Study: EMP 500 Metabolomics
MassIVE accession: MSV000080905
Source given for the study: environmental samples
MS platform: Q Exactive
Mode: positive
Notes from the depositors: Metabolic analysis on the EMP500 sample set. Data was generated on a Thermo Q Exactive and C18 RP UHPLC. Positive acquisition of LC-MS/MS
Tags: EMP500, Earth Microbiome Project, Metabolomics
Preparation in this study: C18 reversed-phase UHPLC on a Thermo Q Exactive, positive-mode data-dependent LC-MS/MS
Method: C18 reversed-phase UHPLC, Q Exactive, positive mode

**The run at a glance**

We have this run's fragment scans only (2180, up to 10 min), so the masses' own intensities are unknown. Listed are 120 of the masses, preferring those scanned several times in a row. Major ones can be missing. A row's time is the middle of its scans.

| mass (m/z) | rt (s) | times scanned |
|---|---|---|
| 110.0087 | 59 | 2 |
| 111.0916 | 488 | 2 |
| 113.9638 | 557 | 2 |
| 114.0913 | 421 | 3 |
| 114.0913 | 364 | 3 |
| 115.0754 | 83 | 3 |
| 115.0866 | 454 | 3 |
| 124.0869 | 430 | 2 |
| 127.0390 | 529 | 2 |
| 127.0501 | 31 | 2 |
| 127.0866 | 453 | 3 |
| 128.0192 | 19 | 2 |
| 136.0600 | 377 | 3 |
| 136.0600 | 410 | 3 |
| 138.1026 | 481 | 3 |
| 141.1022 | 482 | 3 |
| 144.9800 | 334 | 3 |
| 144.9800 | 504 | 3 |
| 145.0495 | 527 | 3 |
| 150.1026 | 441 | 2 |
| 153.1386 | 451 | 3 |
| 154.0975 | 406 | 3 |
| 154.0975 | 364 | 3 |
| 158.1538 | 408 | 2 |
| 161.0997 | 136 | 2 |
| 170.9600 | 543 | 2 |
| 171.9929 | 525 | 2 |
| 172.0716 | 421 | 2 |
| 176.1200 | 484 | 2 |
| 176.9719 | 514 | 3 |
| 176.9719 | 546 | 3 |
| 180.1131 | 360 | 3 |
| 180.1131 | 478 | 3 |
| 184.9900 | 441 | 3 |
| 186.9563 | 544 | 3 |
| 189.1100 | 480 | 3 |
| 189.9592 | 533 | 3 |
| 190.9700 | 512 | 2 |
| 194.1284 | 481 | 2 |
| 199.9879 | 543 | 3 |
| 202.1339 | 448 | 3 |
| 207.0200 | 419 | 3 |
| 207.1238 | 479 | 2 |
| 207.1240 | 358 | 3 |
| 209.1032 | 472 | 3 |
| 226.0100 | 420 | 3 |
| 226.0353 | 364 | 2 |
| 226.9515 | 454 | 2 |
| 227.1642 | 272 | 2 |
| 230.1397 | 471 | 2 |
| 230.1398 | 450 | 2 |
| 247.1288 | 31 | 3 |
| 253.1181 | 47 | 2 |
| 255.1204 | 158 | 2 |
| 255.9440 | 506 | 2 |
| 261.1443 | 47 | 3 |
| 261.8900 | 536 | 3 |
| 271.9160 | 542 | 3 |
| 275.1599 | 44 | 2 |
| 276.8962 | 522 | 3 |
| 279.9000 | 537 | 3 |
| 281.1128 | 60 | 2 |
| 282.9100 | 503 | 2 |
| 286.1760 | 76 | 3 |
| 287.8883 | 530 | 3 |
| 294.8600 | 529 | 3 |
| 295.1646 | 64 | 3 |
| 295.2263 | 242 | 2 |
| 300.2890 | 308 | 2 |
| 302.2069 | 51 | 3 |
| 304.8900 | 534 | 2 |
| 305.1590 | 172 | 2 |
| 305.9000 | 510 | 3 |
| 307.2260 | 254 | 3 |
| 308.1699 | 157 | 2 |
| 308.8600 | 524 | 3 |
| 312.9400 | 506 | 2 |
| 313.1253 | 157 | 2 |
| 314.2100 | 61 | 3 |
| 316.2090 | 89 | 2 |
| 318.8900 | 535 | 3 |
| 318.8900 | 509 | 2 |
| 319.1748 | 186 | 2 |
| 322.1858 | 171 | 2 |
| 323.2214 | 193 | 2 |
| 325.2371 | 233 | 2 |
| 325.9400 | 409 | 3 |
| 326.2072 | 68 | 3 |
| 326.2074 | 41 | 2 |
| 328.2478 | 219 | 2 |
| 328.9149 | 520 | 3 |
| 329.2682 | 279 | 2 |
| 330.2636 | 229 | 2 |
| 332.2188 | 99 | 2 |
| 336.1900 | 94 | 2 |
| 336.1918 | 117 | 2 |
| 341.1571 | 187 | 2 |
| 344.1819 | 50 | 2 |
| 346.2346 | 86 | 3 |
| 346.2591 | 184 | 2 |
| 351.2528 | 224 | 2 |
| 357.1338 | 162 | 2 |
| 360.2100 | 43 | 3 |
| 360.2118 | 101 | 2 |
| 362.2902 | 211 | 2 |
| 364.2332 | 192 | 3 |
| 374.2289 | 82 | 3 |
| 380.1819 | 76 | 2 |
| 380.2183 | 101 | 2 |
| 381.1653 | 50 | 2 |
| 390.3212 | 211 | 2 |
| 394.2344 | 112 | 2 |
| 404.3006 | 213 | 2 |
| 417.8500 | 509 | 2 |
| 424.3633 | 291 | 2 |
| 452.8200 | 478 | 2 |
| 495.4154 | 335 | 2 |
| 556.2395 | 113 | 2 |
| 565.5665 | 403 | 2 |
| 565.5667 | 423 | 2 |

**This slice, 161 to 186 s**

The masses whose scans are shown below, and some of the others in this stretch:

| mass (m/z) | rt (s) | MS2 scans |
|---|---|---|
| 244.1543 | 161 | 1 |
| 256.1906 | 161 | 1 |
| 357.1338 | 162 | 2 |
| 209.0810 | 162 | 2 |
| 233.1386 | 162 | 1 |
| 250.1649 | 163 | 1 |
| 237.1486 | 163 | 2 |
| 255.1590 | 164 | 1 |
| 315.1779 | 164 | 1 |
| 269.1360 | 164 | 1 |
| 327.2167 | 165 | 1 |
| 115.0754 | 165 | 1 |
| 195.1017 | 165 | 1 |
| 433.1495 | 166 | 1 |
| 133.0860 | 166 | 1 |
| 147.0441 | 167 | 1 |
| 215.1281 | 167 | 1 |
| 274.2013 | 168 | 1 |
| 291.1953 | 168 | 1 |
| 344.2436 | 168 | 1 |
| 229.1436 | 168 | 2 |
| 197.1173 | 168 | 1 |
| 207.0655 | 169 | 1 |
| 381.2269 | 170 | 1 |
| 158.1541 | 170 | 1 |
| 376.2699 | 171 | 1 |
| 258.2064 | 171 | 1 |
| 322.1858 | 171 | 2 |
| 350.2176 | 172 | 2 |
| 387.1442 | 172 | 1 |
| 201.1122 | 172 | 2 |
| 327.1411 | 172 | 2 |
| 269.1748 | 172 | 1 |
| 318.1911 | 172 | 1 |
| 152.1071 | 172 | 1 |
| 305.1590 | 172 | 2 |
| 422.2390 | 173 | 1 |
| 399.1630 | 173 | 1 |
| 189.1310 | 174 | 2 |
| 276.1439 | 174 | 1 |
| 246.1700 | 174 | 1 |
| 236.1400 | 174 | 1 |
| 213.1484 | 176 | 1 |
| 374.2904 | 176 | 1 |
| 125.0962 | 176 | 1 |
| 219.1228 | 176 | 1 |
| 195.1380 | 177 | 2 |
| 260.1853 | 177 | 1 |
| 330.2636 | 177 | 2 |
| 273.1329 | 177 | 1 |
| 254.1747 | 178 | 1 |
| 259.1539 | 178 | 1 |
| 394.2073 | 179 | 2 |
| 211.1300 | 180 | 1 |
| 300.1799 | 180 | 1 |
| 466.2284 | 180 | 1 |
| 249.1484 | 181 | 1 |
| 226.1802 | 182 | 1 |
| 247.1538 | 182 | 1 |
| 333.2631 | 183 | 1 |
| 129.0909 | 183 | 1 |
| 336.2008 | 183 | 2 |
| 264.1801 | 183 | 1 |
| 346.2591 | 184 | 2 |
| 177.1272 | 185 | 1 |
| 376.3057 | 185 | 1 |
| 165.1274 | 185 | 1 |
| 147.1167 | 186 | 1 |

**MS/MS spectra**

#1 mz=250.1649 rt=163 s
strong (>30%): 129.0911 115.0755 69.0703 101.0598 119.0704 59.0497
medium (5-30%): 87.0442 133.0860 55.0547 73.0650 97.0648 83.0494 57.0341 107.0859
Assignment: Ion formula probably C11H24NO5+.
Peak formulas, by exact mass: m/z 55.0547 C4H7+; m/z 57.0341 C3H5O+; m/z 59.0497 C3H7O+; m/z 69.0703 C5H9+; m/z 73.0650 C4H9O+; m/z 83.0494 C5H7O+; m/z 87.0442 C4H7O2+; m/z 97.0648 C6H9O+; m/z 101.0598 C5H9O2+; m/z 107.0859 C8H11+; m/z 115.0755 C6H11O2+; m/z 119.0704 C5H11O3+; m/z 129.0911 C7H13O2+; m/z 133.0860 C6H13O3+

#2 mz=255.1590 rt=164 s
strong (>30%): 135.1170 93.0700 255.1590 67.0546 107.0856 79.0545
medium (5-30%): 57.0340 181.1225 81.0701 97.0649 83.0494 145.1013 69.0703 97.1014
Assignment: Composition C14H23O4+; not identified further.
Peak formulas, by exact mass: m/z 57.0340 C3H5O+; m/z 67.0546 C5H7+; m/z 69.0703 C5H9+; m/z 79.0545 C6H7+; m/z 81.0701 C6H9+; m/z 83.0494 C5H7O+; m/z 93.0700 C7H9+; m/z 97.0649 C6H9O+; m/z 97.1014 C7H13+; m/z 107.0856 C8H11+; m/z 135.1170 C10H15+; m/z 145.1013 C11H13+; m/z 181.1225 C11H17O2+ (loss of C3H6O2); m/z 255.1590 C14H23O4+ (precursor)

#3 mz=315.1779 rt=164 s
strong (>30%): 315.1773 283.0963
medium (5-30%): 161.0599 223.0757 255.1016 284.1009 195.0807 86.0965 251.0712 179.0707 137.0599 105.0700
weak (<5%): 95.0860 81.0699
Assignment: By mass alone: 105.0700 C8H9+, 95.0860 C7H11+, 86.0965 C5H12N+. No formula scored well. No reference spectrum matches.

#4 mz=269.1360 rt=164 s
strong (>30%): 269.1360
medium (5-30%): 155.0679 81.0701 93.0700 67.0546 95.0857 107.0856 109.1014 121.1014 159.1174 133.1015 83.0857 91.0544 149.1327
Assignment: By mass alone: 159.1174 C12H15+, 133.1015 C10H13+, 109.1014 C8H13+, 107.0856 C8H11+, 95.0857 C7H11+, 93.0700 C7H9+, 91.0544 C7H7+, 83.0857 C6H11+, 81.0701 C6H9+, 67.0546 C5H7+. Often a marker: 91.0544 (benzyl or tropylium); isomers are possible. No formula scored well. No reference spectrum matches.

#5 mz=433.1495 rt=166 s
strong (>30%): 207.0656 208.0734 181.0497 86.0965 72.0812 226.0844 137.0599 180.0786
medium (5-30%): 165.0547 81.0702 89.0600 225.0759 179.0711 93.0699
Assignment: By mass alone: 93.0699 C7H9+, 89.0600 C4H9O2+, 86.0965 C5H12N+, 81.0702 C6H9+, 72.0812 C4H10N+. Often a marker: 89.0600 (polyethylene glycol unit), 86.0965 (leucine or isoleucine immonium); isomers are possible. Formula candidates: C23H21N4O5+, score 0.10. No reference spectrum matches.

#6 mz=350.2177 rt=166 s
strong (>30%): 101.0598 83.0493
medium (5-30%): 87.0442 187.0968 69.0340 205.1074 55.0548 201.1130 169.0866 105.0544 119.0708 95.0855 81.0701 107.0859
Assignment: Likely formula C16H28O7 ([M+NH4]+, ion C16H32NO7+). This scan alone may not settle the call.
Peak formulas, by exact mass: m/z 55.0548 C4H7+; m/z 69.0340 C4H5O+; m/z 81.0701 C6H9+; m/z 83.0493 C5H7O+; m/z 87.0442 C4H7O2+; m/z 95.0855 C7H11+; m/z 101.0598 C5H9O2+; m/z 105.0544 C4H9O3+; m/z 107.0859 C8H11+; m/z 119.0708 C5H11O3+; m/z 169.0866 C9H13O3+; m/z 187.0968 C9H15O4+; m/z 201.1130 C10H17O4+; m/z 205.1074 C9H17O5+

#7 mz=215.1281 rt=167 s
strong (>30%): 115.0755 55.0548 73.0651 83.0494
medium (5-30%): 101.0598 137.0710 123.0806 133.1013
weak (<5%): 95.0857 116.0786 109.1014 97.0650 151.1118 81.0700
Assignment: Ion formula probably C11H19O4+.
Peak formulas, by exact mass: m/z 55.0548 C4H7+; m/z 73.0651 C4H9O+; m/z 83.0494 C5H7O+; m/z 101.0598 C5H9O2+; m/z 115.0755 C6H11O2+; m/z 123.0806 C8H11O+ (loss of C3H8O3); m/z 133.1013 C10H13+

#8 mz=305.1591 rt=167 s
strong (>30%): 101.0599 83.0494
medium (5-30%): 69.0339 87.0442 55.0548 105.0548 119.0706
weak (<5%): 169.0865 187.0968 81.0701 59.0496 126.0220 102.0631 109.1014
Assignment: Likely formula C14H24O7 ([M+H]+, ion C14H25O7+).
Peak formulas, by exact mass: m/z 55.0548 C4H7+; m/z 69.0339 C4H5O+; m/z 83.0494 C5H7O+; m/z 87.0442 C4H7O2+; m/z 101.0599 C5H9O2+; m/z 105.0548 C4H9O3+; m/z 119.0706 C5H11O3+; m/z 169.0865 C9H13O3+

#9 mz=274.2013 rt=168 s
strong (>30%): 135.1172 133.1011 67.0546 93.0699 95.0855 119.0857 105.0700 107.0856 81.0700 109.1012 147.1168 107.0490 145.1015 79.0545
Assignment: Ion formula probably C14H28NO4+.
Peak formulas, by exact mass: m/z 67.0546 C5H7+; m/z 79.0545 C6H7+; m/z 81.0700 C6H9+; m/z 93.0699 C7H9+; m/z 95.0855 C7H11+; m/z 105.0700 C8H9+; m/z 107.0490 C7H7O+; m/z 107.0856 C8H11+; m/z 109.1012 C8H13+; m/z 119.0857 C9H11+; m/z 133.1011 C10H13+; m/z 135.1172 C10H15+; m/z 145.1015 C11H13+; m/z 147.1168 C11H15+

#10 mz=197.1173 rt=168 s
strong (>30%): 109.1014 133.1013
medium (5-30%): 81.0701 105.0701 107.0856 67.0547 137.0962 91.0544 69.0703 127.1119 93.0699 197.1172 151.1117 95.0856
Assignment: Composition C11H17O3+; not identified further. This scan alone may not settle the call.
Peak formulas, by exact mass: m/z 67.0547 C5H7+; m/z 69.0703 C5H9+; m/z 81.0701 C6H9+; m/z 91.0544 C7H7+; m/z 93.0699 C7H9+; m/z 95.0856 C7H11+; m/z 105.0701 C8H9+ (loss of C3H8O3); m/z 107.0856 C8H11+ (loss of C3H6O3); m/z 109.1014 C8H13+ (loss of C3H4O3); m/z 127.1119 C8H15O+ (loss of C3H2O2); m/z 133.1013 C10H13+ (loss of CH2O2 + H2O); m/z 137.0962 C9H13O+ (loss of C2H4O2); m/z 151.1117 C10H15O+ (loss of CH2O2); m/z 197.1172 C11H17O3+ (precursor)

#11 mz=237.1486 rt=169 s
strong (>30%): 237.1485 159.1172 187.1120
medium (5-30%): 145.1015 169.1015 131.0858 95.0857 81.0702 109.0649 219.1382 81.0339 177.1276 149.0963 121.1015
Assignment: Composition C14H21O3+; not identified further.
Peak formulas, by exact mass: m/z 81.0339 C5H5O+; m/z 81.0702 C6H9+; m/z 95.0857 C7H11+; m/z 109.0649 C7H9O+; m/z 121.1015 C9H13+; m/z 131.0858 C10H11+; m/z 145.1015 C11H13+ (loss of C3H8O3); m/z 149.0963 C10H13O+ (loss of C4H8O2); m/z 159.1172 C12H15+ (loss of C2H6O3); m/z 169.1015 C13H13+; m/z 177.1276 C12H17O+ (loss of C2H4O2); m/z 187.1120 C13H15O+; m/z 219.1382 C14H19O2+ (loss of H2O); m/z 237.1485 C14H21O3+ (precursor)

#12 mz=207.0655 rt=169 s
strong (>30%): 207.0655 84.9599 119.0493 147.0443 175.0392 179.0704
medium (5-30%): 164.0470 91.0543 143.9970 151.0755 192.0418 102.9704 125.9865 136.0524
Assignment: Composition C11H11O4+; not identified further.
Peak formulas, by exact mass: m/z 91.0543 C7H7+; m/z 119.0493 C8H7O+ (loss of C3H4O3); m/z 136.0524 C8H8O2+•; m/z 147.0443 C9H7O2+ (loss of C2H4O2); m/z 151.0755 C9H11O2+ (loss of C2O2); m/z 164.0470 C9H8O3+•; m/z 175.0392 C10H7O3+ (loss of CH4O); m/z 179.0704 C10H11O3+ (loss of CO); m/z 192.0418 C10H8O4+•; m/z 207.0655 C11H11O4+ (precursor)

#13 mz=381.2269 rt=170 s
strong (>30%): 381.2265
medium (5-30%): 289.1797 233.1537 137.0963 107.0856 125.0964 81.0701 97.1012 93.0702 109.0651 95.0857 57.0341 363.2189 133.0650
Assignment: Ion formula probably C19H34NaO6+. Another ion of the same compound would help confirm this.
Peak formulas, by exact mass: m/z 57.0341 C3H5O+; m/z 81.0701 C6H9+; m/z 93.0702 C7H9+; m/z 95.0857 C7H11+; m/z 97.1012 C7H13+; m/z 107.0856 C8H11+; m/z 109.0651 C7H9O+; m/z 125.0964 C8H13O+; m/z 133.0650 C9H9O+; m/z 137.0963 C9H13O+; m/z 289.1797 C18H25O3+; m/z 381.2265 C19H34NaO6+ (precursor)

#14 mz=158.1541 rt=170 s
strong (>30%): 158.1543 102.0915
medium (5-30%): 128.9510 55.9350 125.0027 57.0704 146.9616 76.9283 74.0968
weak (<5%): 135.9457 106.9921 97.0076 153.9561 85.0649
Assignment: Likely formula C9H19NO ([M+H]+, ion C9H20NO+).

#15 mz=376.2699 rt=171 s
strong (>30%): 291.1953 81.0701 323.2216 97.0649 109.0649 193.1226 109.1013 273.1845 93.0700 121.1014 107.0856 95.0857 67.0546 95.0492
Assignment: Composition C19H38NO6+; not identified further.
Peak formulas, by exact mass: m/z 67.0546 C5H7+; m/z 81.0701 C6H9+; m/z 93.0700 C7H9+; m/z 95.0492 C6H7O+; m/z 95.0857 C7H11+; m/z 97.0649 C6H9O+; m/z 107.0856 C8H11+; m/z 109.0649 C7H9O+; m/z 109.1013 C8H13+; m/z 121.1014 C9H13+; m/z 193.1226 C12H17O2+; m/z 273.1845 C18H25O2+; m/z 291.1953 C18H27O3+; m/z 323.2216 C19H31O4+ (loss of 2 H2O + NH3)

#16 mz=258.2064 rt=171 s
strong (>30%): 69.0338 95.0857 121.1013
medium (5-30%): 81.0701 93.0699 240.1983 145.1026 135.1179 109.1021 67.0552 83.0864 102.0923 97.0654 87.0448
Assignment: Likely formula C14H24O3 ([M+NH4]+, ion C14H28NO3+).
Peak formulas, by exact mass: m/z 67.0552 C5H7+; m/z 69.0338 C4H5O+; m/z 81.0701 C6H9+; m/z 83.0864 C6H11+; m/z 87.0448 C4H7O2+; m/z 93.0699 C7H9+; m/z 95.0857 C7H11+; m/z 97.0654 C6H9O+; m/z 109.1021 C8H13+; m/z 121.1013 C9H13+; m/z 135.1179 C10H15+

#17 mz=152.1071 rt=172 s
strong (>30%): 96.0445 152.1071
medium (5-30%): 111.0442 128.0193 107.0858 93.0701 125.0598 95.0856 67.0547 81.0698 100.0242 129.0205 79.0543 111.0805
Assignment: Likely formula C9H13NO ([M+H]+, ion C9H14NO+).
Peak formulas, by exact mass: m/z 67.0547 C5H7+ (loss of C4H7NO); m/z 79.0543 C6H7+ (loss of C3H7NO); m/z 81.0698 C6H9+ (loss of C3H5NO); m/z 93.0701 C7H9+ (loss of C2H5NO); m/z 95.0856 C7H11+ (loss of C2H3NO); m/z 96.0445 C5H6NO+ (loss of C4H8); m/z 107.0858 C8H11+ (loss of CH3NO); m/z 111.0805 C7H11O+ (loss of C2H3N); m/z 152.1071 C9H14NO+ (precursor)

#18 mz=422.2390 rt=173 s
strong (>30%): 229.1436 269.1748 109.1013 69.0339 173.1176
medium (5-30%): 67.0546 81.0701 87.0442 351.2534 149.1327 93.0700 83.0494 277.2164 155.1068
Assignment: Likely formula C19H32O9 ([M+NH4]+, ion C19H36NO9+). This scan alone may not settle the call.
Peak formulas, by exact mass: m/z 67.0546 C5H7+; m/z 69.0339 C4H5O+; m/z 81.0701 C6H9+; m/z 83.0494 C5H7O+; m/z 87.0442 C4H7O2+; m/z 93.0700 C7H9+; m/z 109.1013 C8H13+; m/z 149.1327 C11H17+; m/z 155.1068 C9H15O2+; m/z 173.1176 C9H17O3+; m/z 229.1436 C12H21O4+; m/z 269.1748 C15H25O4+; m/z 277.2164 C18H29O2+

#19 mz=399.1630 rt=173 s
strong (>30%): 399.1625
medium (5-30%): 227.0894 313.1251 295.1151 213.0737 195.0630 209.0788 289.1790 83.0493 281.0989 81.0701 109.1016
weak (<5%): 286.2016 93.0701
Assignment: By mass alone: 109.1016 C8H13+, 93.0701 C7H9+, 81.0701 C6H9+. No formula scored well. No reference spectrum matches.

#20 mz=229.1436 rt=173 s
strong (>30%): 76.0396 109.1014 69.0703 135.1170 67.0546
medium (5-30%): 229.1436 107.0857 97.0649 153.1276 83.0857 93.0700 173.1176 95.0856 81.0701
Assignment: Likely formula C12H20O4 ([M+H]+, ion C12H21O4+).
Peak formulas, by exact mass: m/z 67.0546 C5H7+; m/z 69.0703 C5H9+; m/z 81.0701 C6H9+; m/z 83.0857 C6H11+; m/z 93.0700 C7H9+; m/z 95.0856 C7H11+; m/z 97.0649 C6H9O+; m/z 107.0857 C8H11+; m/z 109.1014 C8H13+; m/z 135.1170 C10H15+ (loss of C2H6O4); m/z 153.1276 C10H17O+ (loss of C2H4O3); m/z 173.1176 C9H17O3+ (loss of C3H4O); m/z 229.1436 C12H21O4+ (precursor)

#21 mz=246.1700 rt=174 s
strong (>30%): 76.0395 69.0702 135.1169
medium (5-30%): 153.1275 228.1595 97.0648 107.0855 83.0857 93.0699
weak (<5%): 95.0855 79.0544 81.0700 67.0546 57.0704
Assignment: 3-hydroxydecanoyl glycine, C12H23NO4, [M+H]+, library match (level 2). SMILES CCCCCCCC(O)CC(=O)NCC(=O)O.
Peak formulas, by exact mass: m/z 57.0704 C4H9+ from *CCCC; m/z 67.0546 C5H7+; m/z 69.0702 C5H9+; m/z 76.0395 C2H6NO2+; m/z 79.0544 C6H7+; m/z 81.0700 C6H9+; m/z 83.0857 C6H11+; m/z 93.0699 C7H9+; m/z 95.0855 C7H11+; m/z 97.0648 C6H9O+; m/z 107.0855 C8H11+; m/z 135.1169 C10H15+; m/z 153.1275 C10H17O+ (loss of C2H7NO3); m/z 228.1595 C12H22NO3+ (loss of H2O)

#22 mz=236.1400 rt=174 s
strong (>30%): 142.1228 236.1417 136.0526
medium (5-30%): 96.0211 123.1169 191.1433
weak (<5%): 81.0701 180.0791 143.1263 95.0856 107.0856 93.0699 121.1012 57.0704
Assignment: Likely formula C11H22ClNO2 ([M+H]+, ion C11H23ClNO2+).
Peak formulas, by exact mass: m/z 81.0701 C6H9+; m/z 96.0211 C2H7ClNO+; m/z 123.1169 C9H15+; m/z 136.0526 C5H11ClNO+; m/z 142.1228 C8H16NO+ (loss of C3H7ClO); m/z 180.0791 C7H15ClNO2+ (loss of C4H8); m/z 236.1417 C11H23ClNO2+ (precursor)
Chance of each structure for C11H22ClNO2 [M+H]+: 19% CC1(C)CC(O)CC(C)(C)N1OCCCl (in silico); 81% other

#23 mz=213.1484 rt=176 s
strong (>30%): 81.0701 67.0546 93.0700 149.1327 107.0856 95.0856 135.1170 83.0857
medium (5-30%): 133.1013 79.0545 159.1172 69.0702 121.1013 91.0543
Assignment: Composition C12H21O3+; not identified further.
Peak formulas, by exact mass: m/z 67.0546 C5H7+; m/z 69.0702 C5H9+; m/z 79.0545 C6H7+; m/z 81.0701 C6H9+; m/z 83.0857 C6H11+; m/z 91.0543 C7H7+; m/z 93.0700 C7H9+; m/z 95.0856 C7H11+; m/z 107.0856 C8H11+; m/z 121.1013 C9H13+ (loss of C3H8O3); m/z 133.1013 C10H13+; m/z 135.1170 C10H15+ (loss of C2H6O3); m/z 149.1327 C11H17+ (loss of CH2O2 + H2O); m/z 159.1172 C12H15+ (loss of 3 H2O)

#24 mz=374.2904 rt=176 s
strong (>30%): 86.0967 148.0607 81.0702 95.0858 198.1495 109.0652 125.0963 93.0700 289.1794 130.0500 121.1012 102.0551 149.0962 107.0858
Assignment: Composition C20H40NO5+; not identified further. This scan alone may not settle the call.
Peak formulas, by exact mass: m/z 81.0702 C6H9+; m/z 93.0700 C7H9+; m/z 95.0858 C7H11+; m/z 107.0858 C8H11+; m/z 109.0652 C7H9O+; m/z 121.1012 C9H13+; m/z 125.0963 C8H13O+; m/z 149.0962 C10H13O+; m/z 198.1495 C11H20NO2+

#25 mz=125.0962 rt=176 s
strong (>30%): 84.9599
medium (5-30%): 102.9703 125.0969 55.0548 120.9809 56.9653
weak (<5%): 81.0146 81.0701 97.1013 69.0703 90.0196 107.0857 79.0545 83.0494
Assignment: Ion formula probably C8H13O+. May be an in-source fragment. Some main peaks are unassigned, so the spectrum may be mixed.

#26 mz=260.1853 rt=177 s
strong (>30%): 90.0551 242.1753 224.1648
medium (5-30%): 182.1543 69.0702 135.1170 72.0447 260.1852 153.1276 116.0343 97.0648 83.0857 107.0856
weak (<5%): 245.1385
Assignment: Composition C13H26NO4+; not identified further.
Peak formulas, by exact mass: m/z 69.0702 C5H9+; m/z 72.0447 C3H6NO+; m/z 83.0857 C6H11+; m/z 90.0551 C3H8NO2+; m/z 97.0648 C6H9O+; m/z 107.0856 C8H11+; m/z 116.0343 C4H6NO3+; m/z 135.1170 C10H15+; m/z 153.1276 C10H17O+; m/z 182.1543 C11H20NO+ (loss of C2H6O3); m/z 224.1648 C13H22NO2+ (loss of 2 H2O); m/z 242.1753 C13H24NO3+ (loss of H2O); m/z 260.1852 C13H26NO4+ (precursor)

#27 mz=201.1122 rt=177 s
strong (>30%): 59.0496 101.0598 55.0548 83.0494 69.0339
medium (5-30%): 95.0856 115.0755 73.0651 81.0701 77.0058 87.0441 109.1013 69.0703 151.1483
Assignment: Composition C10H17O4+; not identified further.
Peak formulas, by exact mass: m/z 55.0548 C4H7+; m/z 59.0496 C3H7O+; m/z 69.0339 C4H5O+; m/z 69.0703 C5H9+; m/z 73.0651 C4H9O+; m/z 81.0701 C6H9+; m/z 83.0494 C5H7O+; m/z 87.0441 C4H7O2+; m/z 95.0856 C7H11+; m/z 101.0598 C5H9O2+; m/z 109.1013 C8H13+ (loss of C2H4O4); m/z 115.0755 C6H11O2+ (loss of C4H6O2)

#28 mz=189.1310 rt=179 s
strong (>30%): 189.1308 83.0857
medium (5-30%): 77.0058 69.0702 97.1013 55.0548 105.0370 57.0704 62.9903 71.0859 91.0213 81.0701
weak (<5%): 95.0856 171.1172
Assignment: Likely formula C10H20OS ([M+H]+, ion C10H21OS+).
Peak formulas, by exact mass: m/z 55.0548 C4H7+; m/z 57.0704 C4H9+; m/z 62.9903 CH3OS+; m/z 69.0702 C5H9+; m/z 71.0859 C5H11+; m/z 77.0058 C2H5OS+; m/z 81.0701 C6H9+; m/z 83.0857 C6H11+; m/z 91.0213 C3H7OS+ (loss of C7H14); m/z 95.0856 C7H11+; m/z 97.1013 C7H13+ (loss of C3H8OS); m/z 105.0370 C4H9OS+ (loss of C6H12); m/z 189.1308 C10H21OS+ (precursor)

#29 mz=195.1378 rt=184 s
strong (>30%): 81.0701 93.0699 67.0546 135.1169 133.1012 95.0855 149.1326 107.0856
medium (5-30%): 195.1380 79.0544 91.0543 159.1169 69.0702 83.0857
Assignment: Composition C12H19O2+; not identified further.
Peak formulas, by exact mass: m/z 67.0546 C5H7+; m/z 69.0702 C5H9+; m/z 79.0544 C6H7+; m/z 81.0701 C6H9+; m/z 83.0857 C6H11+; m/z 91.0543 C7H7+; m/z 93.0699 C7H9+; m/z 95.0855 C7H11+; m/z 107.0856 C8H11+ (loss of C4H8O2); m/z 133.1012 C10H13+ (loss of C2H6O2); m/z 135.1169 C10H15+ (loss of C2H4O2); m/z 149.1326 C11H17+ (loss of CH2O2); m/z 159.1169 C12H15+ (loss of 2 H2O); m/z 195.1380 C12H19O2+ (precursor)

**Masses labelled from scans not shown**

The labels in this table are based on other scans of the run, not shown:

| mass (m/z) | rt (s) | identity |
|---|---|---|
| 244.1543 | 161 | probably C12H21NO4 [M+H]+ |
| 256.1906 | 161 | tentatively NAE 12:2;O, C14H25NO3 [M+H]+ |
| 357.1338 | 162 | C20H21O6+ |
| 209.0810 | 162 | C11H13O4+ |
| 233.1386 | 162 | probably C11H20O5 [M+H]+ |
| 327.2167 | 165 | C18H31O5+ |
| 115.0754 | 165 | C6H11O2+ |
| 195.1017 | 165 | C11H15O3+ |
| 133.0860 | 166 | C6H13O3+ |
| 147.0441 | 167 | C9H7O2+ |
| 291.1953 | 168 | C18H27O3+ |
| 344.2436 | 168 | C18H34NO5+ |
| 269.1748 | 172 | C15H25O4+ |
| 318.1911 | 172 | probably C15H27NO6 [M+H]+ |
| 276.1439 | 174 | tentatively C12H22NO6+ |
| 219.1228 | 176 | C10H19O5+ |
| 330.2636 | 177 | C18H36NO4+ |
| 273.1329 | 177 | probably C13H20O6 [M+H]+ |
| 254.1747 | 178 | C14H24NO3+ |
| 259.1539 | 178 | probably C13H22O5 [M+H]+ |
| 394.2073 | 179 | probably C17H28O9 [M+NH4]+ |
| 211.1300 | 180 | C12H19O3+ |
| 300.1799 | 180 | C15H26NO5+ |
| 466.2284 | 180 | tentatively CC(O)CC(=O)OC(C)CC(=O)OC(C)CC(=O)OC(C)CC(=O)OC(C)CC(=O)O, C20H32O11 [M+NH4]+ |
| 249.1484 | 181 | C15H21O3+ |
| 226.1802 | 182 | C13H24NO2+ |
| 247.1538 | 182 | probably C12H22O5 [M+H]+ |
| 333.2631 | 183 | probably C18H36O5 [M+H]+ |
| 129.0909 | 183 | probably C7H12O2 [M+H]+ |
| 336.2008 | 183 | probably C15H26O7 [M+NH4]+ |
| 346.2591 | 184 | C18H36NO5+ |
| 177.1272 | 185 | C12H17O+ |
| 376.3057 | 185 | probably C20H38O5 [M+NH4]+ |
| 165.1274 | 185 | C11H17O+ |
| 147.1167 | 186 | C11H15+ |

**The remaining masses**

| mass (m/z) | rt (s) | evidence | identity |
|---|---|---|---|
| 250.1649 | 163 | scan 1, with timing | probably [M+NH4]+ of the molecule that gives 233.1386 (C11H20O5) |
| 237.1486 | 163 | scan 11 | C14H21O3+ |
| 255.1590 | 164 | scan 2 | C14H23O4+ |
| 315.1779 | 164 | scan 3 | not assigned |
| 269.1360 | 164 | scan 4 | not assigned |
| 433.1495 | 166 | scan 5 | not assigned |
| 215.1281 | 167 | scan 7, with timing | probably [M+H-H2O]+ of the molecule that gives 233.1386 (C11H20O5) |
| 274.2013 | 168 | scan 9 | tentatively C14H28NO4+ |
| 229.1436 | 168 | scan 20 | probably C12H20O4 [M+H]+ |
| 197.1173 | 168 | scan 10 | probably C11H17O3+ |
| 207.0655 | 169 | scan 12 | C11H11O4+ |
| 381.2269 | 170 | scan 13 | tentatively C19H34NaO6+ |
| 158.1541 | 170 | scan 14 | probably C9H19NO [M+H]+ |
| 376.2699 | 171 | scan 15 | C19H38NO6+ |
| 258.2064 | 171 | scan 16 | probably C14H24O3 [M+NH4]+ |
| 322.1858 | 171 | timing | probably [M+NH4]+ of the molecule that gives 305.1590 (C14H24O7) |
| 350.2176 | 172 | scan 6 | probably C16H28O7 [M+NH4]+ |
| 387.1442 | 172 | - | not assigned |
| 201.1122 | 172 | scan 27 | C10H17O4+ |
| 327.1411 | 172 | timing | probably [M+Na]+ of the molecule that gives 305.1590 (C14H24O7) |
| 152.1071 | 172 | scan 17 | probably C9H13NO [M+H]+ |
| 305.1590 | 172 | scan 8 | probably C14H24O7 [M+H]+ |
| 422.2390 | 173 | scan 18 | probably C19H32O9 [M+NH4]+ |
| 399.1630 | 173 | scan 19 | not assigned |
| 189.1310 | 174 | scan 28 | probably C10H20OS [M+H]+ |
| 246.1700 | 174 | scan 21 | putatively 3-hydroxydecanoyl glycine, C12H23NO4 [M+H]+ |
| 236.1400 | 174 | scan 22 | probably C11H22ClNO2 [M+H]+ |
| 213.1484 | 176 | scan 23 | C12H21O3+ |
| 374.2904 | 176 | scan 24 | probably C20H40NO5+ |
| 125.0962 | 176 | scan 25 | tentatively C8H13O+ (the spectrum may be mixed) |
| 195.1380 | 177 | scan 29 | C12H19O2+ |
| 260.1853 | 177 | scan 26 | C13H26NO4+ |
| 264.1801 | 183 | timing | probably [M+NH4]+ of the molecule that gives 247.1538 (C12H22O5) |

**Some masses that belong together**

- At 162 s, 3 masses probably come from one molecule, C11H20O5: 233.1386 [M+H]+, 250.1649 [M+NH4]+ and 215.1281 [M+H-H2O]+.
- At 172 s, 3 masses probably come from one molecule, C14H24O7: 305.1590 [M+H]+, 327.1411 [M+Na]+ and 322.1858 [M+NH4]+.
- At 182 s, 2 masses probably come from one molecule, C12H22O5: 247.1538 [M+H]+ and 264.1801 [M+NH4]+.